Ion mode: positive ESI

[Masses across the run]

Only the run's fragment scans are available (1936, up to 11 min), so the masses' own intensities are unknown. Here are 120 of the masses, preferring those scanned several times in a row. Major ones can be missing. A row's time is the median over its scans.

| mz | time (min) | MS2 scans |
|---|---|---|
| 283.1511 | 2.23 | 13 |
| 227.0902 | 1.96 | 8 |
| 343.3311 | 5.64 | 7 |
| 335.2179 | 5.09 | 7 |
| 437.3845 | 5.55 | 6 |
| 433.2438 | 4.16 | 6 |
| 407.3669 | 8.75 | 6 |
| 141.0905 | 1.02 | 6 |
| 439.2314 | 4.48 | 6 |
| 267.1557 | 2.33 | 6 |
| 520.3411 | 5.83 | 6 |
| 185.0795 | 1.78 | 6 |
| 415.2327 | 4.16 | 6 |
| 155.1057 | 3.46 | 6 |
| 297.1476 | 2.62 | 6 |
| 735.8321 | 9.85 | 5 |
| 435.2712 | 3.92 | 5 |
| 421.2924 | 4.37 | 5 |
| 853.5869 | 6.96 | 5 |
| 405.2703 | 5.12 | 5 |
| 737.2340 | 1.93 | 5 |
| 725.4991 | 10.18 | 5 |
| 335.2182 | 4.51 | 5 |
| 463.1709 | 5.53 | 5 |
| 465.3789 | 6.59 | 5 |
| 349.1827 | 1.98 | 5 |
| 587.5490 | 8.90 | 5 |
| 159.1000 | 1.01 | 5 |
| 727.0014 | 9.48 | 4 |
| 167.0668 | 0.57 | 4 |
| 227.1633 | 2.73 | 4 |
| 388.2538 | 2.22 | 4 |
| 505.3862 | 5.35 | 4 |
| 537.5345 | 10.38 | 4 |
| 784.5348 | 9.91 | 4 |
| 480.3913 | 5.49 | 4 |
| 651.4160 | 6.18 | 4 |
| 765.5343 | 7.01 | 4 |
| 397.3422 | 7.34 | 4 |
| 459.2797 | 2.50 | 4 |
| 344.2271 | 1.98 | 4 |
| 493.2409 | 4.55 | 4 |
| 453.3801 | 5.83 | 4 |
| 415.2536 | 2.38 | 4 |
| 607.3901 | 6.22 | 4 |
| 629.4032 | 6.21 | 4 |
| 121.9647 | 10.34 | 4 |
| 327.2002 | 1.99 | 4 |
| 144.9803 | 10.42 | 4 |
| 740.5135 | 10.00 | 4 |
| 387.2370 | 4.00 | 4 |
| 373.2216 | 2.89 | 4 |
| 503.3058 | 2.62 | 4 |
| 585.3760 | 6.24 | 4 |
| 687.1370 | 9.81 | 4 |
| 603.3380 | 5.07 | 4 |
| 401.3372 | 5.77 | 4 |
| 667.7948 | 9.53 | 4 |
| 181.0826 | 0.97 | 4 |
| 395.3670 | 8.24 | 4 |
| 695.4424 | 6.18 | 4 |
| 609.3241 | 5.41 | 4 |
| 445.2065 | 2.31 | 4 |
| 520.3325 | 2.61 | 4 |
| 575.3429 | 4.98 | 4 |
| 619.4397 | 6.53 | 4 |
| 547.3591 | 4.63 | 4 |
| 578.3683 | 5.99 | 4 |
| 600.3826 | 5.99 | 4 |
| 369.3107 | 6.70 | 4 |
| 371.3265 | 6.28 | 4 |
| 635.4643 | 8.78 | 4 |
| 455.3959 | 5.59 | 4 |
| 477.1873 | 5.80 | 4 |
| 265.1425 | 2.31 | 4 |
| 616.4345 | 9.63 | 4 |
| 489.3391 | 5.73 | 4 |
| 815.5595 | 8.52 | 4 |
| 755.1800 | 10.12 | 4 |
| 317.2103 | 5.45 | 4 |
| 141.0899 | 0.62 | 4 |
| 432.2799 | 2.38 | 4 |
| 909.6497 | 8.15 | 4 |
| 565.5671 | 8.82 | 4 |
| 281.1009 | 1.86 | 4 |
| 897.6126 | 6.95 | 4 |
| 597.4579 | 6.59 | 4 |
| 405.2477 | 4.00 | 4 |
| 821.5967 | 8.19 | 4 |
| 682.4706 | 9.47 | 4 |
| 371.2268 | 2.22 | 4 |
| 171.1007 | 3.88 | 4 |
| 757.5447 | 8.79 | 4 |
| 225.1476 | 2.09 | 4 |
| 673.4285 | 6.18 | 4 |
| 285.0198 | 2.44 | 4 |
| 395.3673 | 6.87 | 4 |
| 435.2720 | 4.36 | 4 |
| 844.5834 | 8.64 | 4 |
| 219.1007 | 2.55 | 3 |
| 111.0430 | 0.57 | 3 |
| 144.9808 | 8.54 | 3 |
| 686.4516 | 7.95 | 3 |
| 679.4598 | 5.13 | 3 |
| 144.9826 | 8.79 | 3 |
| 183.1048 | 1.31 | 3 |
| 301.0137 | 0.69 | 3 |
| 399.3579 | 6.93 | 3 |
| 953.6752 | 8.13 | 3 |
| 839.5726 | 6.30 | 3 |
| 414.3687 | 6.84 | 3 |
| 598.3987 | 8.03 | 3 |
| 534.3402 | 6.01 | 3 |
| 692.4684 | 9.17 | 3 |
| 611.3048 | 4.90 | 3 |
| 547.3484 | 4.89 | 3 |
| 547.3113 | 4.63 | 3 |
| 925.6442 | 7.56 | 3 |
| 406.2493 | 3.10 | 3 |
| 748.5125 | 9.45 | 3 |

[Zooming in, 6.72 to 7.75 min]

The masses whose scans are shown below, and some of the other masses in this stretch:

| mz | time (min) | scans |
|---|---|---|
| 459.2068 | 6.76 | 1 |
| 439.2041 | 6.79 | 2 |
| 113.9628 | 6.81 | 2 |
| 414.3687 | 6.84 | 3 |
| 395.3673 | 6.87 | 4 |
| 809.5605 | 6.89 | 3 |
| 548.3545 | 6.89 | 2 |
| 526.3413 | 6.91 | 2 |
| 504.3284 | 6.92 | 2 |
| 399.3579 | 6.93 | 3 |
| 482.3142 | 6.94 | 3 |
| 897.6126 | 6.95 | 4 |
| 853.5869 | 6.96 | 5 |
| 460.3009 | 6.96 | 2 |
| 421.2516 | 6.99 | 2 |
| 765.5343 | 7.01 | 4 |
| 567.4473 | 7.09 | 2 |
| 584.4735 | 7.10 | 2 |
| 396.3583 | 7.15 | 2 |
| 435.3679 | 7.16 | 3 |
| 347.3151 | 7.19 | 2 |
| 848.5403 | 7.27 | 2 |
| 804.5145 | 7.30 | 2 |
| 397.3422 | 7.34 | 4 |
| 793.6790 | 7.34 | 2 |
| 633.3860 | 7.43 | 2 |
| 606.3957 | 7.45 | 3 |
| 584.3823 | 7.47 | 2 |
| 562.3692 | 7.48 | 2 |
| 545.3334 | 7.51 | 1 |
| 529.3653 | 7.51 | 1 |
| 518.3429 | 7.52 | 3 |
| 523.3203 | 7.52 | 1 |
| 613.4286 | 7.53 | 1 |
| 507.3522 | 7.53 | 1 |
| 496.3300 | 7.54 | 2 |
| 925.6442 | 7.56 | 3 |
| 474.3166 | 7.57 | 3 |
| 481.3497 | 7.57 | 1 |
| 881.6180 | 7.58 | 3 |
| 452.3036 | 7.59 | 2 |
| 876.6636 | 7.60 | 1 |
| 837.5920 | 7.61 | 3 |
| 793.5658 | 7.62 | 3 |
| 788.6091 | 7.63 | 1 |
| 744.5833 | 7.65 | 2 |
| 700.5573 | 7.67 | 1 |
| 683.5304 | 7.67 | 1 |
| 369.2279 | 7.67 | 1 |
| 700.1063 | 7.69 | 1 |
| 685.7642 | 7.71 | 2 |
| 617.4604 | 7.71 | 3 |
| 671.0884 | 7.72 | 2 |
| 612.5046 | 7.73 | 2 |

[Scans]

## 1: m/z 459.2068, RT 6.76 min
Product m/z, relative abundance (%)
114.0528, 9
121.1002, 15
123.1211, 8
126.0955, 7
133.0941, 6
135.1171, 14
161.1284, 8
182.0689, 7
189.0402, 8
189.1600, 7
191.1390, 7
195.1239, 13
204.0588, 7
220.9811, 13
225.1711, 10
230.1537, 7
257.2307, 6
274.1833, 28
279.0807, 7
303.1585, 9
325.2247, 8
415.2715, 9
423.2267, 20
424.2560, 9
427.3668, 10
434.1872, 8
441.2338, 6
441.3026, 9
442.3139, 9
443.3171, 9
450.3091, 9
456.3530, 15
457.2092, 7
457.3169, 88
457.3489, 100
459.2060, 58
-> Neutral losses: HCl to 423.2267. Small ions: 121.1002 C9H13+.

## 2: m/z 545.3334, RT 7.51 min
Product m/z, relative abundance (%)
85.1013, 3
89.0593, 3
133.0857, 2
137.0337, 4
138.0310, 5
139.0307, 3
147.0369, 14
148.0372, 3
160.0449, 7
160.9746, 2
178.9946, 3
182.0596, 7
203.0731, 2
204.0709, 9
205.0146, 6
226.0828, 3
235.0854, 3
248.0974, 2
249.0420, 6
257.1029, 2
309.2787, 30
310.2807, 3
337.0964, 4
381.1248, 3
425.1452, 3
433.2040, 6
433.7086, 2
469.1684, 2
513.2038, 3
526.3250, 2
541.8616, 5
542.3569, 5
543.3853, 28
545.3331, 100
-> Small ions: 133.0857 C6H13O3+, 89.0593 C4H9O2+, 85.1013 C6H13+.

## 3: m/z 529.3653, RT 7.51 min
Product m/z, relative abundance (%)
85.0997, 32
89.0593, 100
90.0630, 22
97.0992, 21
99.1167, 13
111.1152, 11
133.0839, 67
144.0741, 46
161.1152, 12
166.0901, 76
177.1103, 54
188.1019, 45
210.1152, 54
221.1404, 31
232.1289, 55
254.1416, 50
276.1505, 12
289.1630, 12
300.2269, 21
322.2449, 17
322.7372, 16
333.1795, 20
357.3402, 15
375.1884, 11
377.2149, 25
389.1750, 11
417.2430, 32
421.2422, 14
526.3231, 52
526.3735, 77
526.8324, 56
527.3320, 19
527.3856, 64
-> Small ions: 99.1167 C7H15+, 89.0593 C4H9O2+. Often a marker: 89.0593 (polyethylene glycol unit); isomers are possible.

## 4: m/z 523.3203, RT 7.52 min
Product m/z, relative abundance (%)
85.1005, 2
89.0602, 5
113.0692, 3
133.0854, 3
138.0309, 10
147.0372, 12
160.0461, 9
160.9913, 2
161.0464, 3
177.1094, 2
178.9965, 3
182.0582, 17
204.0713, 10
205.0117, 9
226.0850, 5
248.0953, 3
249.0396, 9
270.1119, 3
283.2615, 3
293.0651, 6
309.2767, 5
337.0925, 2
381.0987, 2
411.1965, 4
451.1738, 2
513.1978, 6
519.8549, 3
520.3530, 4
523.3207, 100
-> Small ions: 133.0854 C6H13O3+, 85.1005 C6H13+. Often a marker: 133.0854 (polyethylene glycol unit); isomers are possible.

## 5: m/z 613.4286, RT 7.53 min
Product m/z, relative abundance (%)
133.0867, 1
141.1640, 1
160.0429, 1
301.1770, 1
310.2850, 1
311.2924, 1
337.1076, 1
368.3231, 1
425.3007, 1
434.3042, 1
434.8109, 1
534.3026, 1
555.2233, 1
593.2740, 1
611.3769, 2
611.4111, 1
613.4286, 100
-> Best ion formula, uncertain: C32H62NaO9+. This scan alone may not settle the call.

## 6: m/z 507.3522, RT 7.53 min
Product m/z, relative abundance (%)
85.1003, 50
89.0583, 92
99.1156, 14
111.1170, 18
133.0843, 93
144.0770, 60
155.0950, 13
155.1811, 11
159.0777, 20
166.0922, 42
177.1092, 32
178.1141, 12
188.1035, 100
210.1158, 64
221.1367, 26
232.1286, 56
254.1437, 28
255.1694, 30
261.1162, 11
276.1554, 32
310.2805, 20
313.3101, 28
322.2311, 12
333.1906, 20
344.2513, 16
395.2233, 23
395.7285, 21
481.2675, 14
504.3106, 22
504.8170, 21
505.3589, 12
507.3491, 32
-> Small ions: 99.1156 C7H15+, 85.1003 C6H13+.

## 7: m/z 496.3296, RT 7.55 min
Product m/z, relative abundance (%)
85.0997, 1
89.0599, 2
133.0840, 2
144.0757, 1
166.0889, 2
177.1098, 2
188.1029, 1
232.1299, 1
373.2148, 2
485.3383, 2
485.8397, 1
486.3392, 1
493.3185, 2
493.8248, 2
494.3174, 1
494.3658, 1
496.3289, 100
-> Small ions: 144.0757 C5H10N3O2+, 89.0599 C4H9O2+. Often a marker: 89.0599 (polyethylene glycol unit); isomers are possible.

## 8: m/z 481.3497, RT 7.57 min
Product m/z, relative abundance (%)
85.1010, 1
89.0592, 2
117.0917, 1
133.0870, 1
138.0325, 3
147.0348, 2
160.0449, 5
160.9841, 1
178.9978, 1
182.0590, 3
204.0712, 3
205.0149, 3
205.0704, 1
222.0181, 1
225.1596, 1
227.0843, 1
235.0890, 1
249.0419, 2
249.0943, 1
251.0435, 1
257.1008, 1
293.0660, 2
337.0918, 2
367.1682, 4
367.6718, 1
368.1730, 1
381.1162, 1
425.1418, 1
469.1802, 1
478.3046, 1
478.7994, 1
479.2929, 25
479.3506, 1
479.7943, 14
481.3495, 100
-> Best ion formula, uncertain: C26H50NaO6+. Another ion of the same compound would help confirm this.

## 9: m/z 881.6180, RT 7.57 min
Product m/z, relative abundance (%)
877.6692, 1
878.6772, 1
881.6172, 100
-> Best ion formula, uncertain: C44H90NaO15+. Another ion of the same compound would help confirm this.

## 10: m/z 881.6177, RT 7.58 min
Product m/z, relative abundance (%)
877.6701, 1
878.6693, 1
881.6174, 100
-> Best ion formula, uncertain: C44H90NaO15+. Another ion of the same compound would help confirm this.

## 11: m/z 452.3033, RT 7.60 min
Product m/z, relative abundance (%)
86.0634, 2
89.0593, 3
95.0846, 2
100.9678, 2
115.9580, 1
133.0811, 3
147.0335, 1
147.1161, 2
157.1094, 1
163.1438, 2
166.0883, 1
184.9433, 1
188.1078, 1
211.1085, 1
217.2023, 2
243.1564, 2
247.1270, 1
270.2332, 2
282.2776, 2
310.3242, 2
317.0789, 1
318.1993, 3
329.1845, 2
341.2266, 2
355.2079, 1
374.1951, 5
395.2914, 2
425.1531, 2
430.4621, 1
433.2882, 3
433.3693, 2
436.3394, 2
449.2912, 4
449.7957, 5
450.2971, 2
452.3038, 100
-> Small ions: 147.1161 C11H15+, 95.0846 C7H11+, 89.0593 C4H9O2+. Often a marker: 89.0593 (polyethylene glycol unit); isomers are possible.

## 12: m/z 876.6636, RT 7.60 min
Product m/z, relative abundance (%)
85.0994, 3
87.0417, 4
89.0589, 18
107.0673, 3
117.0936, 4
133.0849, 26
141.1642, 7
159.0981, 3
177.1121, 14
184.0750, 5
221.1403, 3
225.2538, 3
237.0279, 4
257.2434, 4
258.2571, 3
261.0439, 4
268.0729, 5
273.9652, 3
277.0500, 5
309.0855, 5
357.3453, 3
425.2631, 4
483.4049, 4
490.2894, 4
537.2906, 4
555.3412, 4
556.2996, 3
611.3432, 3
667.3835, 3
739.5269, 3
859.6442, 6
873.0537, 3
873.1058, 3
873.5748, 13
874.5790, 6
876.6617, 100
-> Best ion formula, uncertain: C44H94NO15+. This scan alone may not settle the call.

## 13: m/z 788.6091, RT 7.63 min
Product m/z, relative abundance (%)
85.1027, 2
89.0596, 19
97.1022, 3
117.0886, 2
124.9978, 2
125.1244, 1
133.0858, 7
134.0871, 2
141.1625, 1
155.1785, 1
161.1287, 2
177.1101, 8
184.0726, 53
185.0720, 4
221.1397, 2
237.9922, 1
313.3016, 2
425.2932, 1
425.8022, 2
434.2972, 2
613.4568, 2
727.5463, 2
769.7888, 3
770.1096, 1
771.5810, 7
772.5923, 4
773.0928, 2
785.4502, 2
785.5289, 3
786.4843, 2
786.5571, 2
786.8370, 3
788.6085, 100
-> Neutral losses: NH3 to 771.5810. Small ions: 133.0858 C6H13O3+, 89.0596 C4H9O2+. Often a marker: 89.0596 (polyethylene glycol unit); isomers are possible.

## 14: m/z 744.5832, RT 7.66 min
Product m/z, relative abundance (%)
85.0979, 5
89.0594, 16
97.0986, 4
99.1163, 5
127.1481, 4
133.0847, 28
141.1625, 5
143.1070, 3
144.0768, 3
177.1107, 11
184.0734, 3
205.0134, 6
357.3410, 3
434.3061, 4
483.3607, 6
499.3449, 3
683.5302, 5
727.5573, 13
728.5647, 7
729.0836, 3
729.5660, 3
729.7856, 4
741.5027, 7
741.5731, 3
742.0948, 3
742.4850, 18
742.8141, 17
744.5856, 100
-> Small ions: 141.1625 C10H21+, 127.1481 C9H19+, 99.1163 C7H15+, 89.0594 C4H9O2+. Often a marker: 89.0594 (polyethylene glycol unit); isomers are possible.

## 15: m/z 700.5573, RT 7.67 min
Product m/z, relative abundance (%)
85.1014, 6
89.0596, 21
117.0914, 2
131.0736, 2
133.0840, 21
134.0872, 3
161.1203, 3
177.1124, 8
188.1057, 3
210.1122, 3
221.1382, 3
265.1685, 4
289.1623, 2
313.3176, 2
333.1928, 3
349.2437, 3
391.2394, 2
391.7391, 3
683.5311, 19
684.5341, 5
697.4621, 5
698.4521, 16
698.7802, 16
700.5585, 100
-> Small ions: 89.0596 C4H9O2+, 85.1014 C6H13+. Often a marker: 89.0596 (polyethylene glycol unit); isomers are possible.

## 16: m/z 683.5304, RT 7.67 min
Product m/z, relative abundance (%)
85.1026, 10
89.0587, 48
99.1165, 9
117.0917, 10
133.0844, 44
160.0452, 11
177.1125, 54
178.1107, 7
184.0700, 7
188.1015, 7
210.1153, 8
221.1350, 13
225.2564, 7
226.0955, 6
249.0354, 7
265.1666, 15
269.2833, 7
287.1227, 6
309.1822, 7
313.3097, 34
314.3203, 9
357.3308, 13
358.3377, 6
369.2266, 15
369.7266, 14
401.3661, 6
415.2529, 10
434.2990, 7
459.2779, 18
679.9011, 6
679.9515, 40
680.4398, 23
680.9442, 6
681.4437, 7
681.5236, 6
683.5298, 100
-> Best ion formula, uncertain: C36H75O11+. This scan alone may not settle the call.

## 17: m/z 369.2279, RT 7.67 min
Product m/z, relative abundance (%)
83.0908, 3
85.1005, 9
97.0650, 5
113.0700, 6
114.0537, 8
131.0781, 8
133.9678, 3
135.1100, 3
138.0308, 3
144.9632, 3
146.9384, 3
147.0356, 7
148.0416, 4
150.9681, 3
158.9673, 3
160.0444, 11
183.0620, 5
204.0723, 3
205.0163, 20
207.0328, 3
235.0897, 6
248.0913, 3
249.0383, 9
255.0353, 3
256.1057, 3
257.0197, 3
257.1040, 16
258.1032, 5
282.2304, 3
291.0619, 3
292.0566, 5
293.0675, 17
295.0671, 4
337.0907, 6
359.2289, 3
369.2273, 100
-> Small ions: 114.0537 C5H8NO2+, 113.0700 C5H9N2O+, 85.1005 C6H13+.

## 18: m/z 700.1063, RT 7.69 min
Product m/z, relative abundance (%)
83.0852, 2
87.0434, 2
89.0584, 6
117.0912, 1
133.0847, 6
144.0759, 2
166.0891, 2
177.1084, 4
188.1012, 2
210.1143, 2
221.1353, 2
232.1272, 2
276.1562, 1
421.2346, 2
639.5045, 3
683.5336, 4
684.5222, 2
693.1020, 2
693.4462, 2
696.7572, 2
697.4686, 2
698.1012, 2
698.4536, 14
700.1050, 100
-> Small ions: 144.0759 C5H10N3O2+, 87.0434 C4H7O2+, 83.0852 C6H11+.

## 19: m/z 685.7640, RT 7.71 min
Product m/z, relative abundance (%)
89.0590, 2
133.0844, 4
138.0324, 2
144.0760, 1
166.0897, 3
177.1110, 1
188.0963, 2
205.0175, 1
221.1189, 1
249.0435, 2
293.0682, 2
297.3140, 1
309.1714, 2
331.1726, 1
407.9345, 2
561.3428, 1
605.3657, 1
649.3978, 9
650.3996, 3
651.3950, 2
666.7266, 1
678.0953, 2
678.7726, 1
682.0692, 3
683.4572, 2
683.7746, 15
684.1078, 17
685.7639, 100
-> Small ions: 144.0760 C5H10N3O2+, 89.0590 C4H9O2+.

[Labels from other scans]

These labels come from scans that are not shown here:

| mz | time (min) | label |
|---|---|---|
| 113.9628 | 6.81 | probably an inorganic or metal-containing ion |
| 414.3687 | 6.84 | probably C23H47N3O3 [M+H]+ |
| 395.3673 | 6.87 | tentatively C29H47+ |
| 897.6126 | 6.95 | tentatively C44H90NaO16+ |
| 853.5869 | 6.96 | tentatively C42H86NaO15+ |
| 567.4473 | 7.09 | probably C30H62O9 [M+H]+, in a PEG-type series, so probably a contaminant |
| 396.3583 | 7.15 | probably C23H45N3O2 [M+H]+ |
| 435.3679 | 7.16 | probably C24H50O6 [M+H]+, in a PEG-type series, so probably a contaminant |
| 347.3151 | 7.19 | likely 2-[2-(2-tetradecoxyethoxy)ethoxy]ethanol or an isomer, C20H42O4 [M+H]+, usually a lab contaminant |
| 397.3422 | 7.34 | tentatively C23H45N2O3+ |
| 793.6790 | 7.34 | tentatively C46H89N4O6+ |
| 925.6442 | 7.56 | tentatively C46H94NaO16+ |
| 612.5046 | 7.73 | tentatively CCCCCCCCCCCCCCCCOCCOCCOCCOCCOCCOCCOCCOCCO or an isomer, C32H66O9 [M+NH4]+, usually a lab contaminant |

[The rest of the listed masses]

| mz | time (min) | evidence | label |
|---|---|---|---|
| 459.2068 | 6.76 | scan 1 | unassigned |
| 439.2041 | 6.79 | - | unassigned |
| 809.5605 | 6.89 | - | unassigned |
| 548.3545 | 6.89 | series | likely a PEG-type polymer or detergent, in a series with steps of C2H4O |
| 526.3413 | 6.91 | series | likely a PEG-type polymer or detergent, in a series with steps of C2H4O |
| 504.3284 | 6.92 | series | likely a PEG-type polymer or detergent, in a series with steps of C2H4O |
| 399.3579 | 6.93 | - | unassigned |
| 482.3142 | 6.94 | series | likely a PEG-type polymer or detergent, in a series with steps of C2H4O |
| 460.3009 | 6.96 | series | likely a PEG-type polymer or detergent, in a series with steps of C2H4O |
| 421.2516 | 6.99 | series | likely a PEG-type polymer or detergent, in a series with steps of C2H4O |
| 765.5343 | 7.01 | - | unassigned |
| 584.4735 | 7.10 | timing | probably [M+NH4]+ of the molecule that gives 567.4473 (C30H62O9), in a PEG-type series, so probably a contaminant |
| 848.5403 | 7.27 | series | likely a PEG-type polymer or detergent, in a series with steps of C2H4O |
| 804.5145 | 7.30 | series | likely a PEG-type polymer or detergent, in a series with steps of C2H4O |
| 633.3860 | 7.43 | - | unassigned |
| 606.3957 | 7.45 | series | likely a PEG-type polymer or detergent, in a series with steps of C2H4O |
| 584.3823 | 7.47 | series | likely a PEG-type polymer or detergent, in a series with steps of C2H4O |
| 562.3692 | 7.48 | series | likely a PEG-type polymer or detergent, in a series with steps of C2H4O |
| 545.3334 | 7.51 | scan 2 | unassigned |
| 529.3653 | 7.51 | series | likely a PEG-type polymer or detergent, in a series with steps of C2H4O |
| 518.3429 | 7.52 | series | likely a PEG-type polymer or detergent, in a series with steps of C2H4O |
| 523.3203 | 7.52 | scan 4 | unassigned |
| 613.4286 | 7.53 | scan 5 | tentatively C32H62NaO9+ |
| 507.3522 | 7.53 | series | likely a PEG-type polymer or detergent, in a series with steps of C2H4O |
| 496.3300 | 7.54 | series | likely a PEG-type polymer or detergent, in a series with steps of C2H4O |
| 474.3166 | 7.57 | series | likely a PEG-type polymer or detergent, in a series with steps of C2H4O |
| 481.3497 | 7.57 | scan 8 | tentatively C26H50NaO6+ |
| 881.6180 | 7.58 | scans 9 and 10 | tentatively C44H90NaO15+ |
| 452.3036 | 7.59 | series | likely a PEG-type polymer or detergent, in a series with steps of C2H4O |
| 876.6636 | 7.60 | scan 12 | tentatively C44H94NO15+ |
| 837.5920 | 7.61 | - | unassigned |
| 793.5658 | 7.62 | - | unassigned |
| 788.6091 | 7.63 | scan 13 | unassigned |
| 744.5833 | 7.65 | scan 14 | unassigned |
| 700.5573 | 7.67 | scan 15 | unassigned |
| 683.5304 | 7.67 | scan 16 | tentatively C36H75O11+ |
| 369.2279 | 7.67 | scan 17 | unassigned |
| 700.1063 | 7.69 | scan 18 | unassigned |
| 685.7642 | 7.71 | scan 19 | unassigned |
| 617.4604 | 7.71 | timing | probably [M+Na]+ of the molecule that gives 612.5046 (tentatively CCCCCCCCCCCCCCCCOCCOCCOCCOCCOCCOCCOCCOCCO or an isomer), usually a lab contaminant |
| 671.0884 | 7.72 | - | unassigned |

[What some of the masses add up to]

- At 7.09 min, 2 masses probably come from one molecule, C30H62O9, in a PEG-type series, so probably a contaminant: 567.4473 [M+H]+ and 584.4735 [M+NH4]+.
- At 7.73 min, 2 masses probably come from one molecule, tentatively CCCCCCCCCCCCCCCCOCCOCCOCCOCCOCCOCCOCCOCCO or an isomer (C32H66O9), usually a lab contaminant: 612.5046 [M+NH4]+ and 617.4604 [M+Na]+.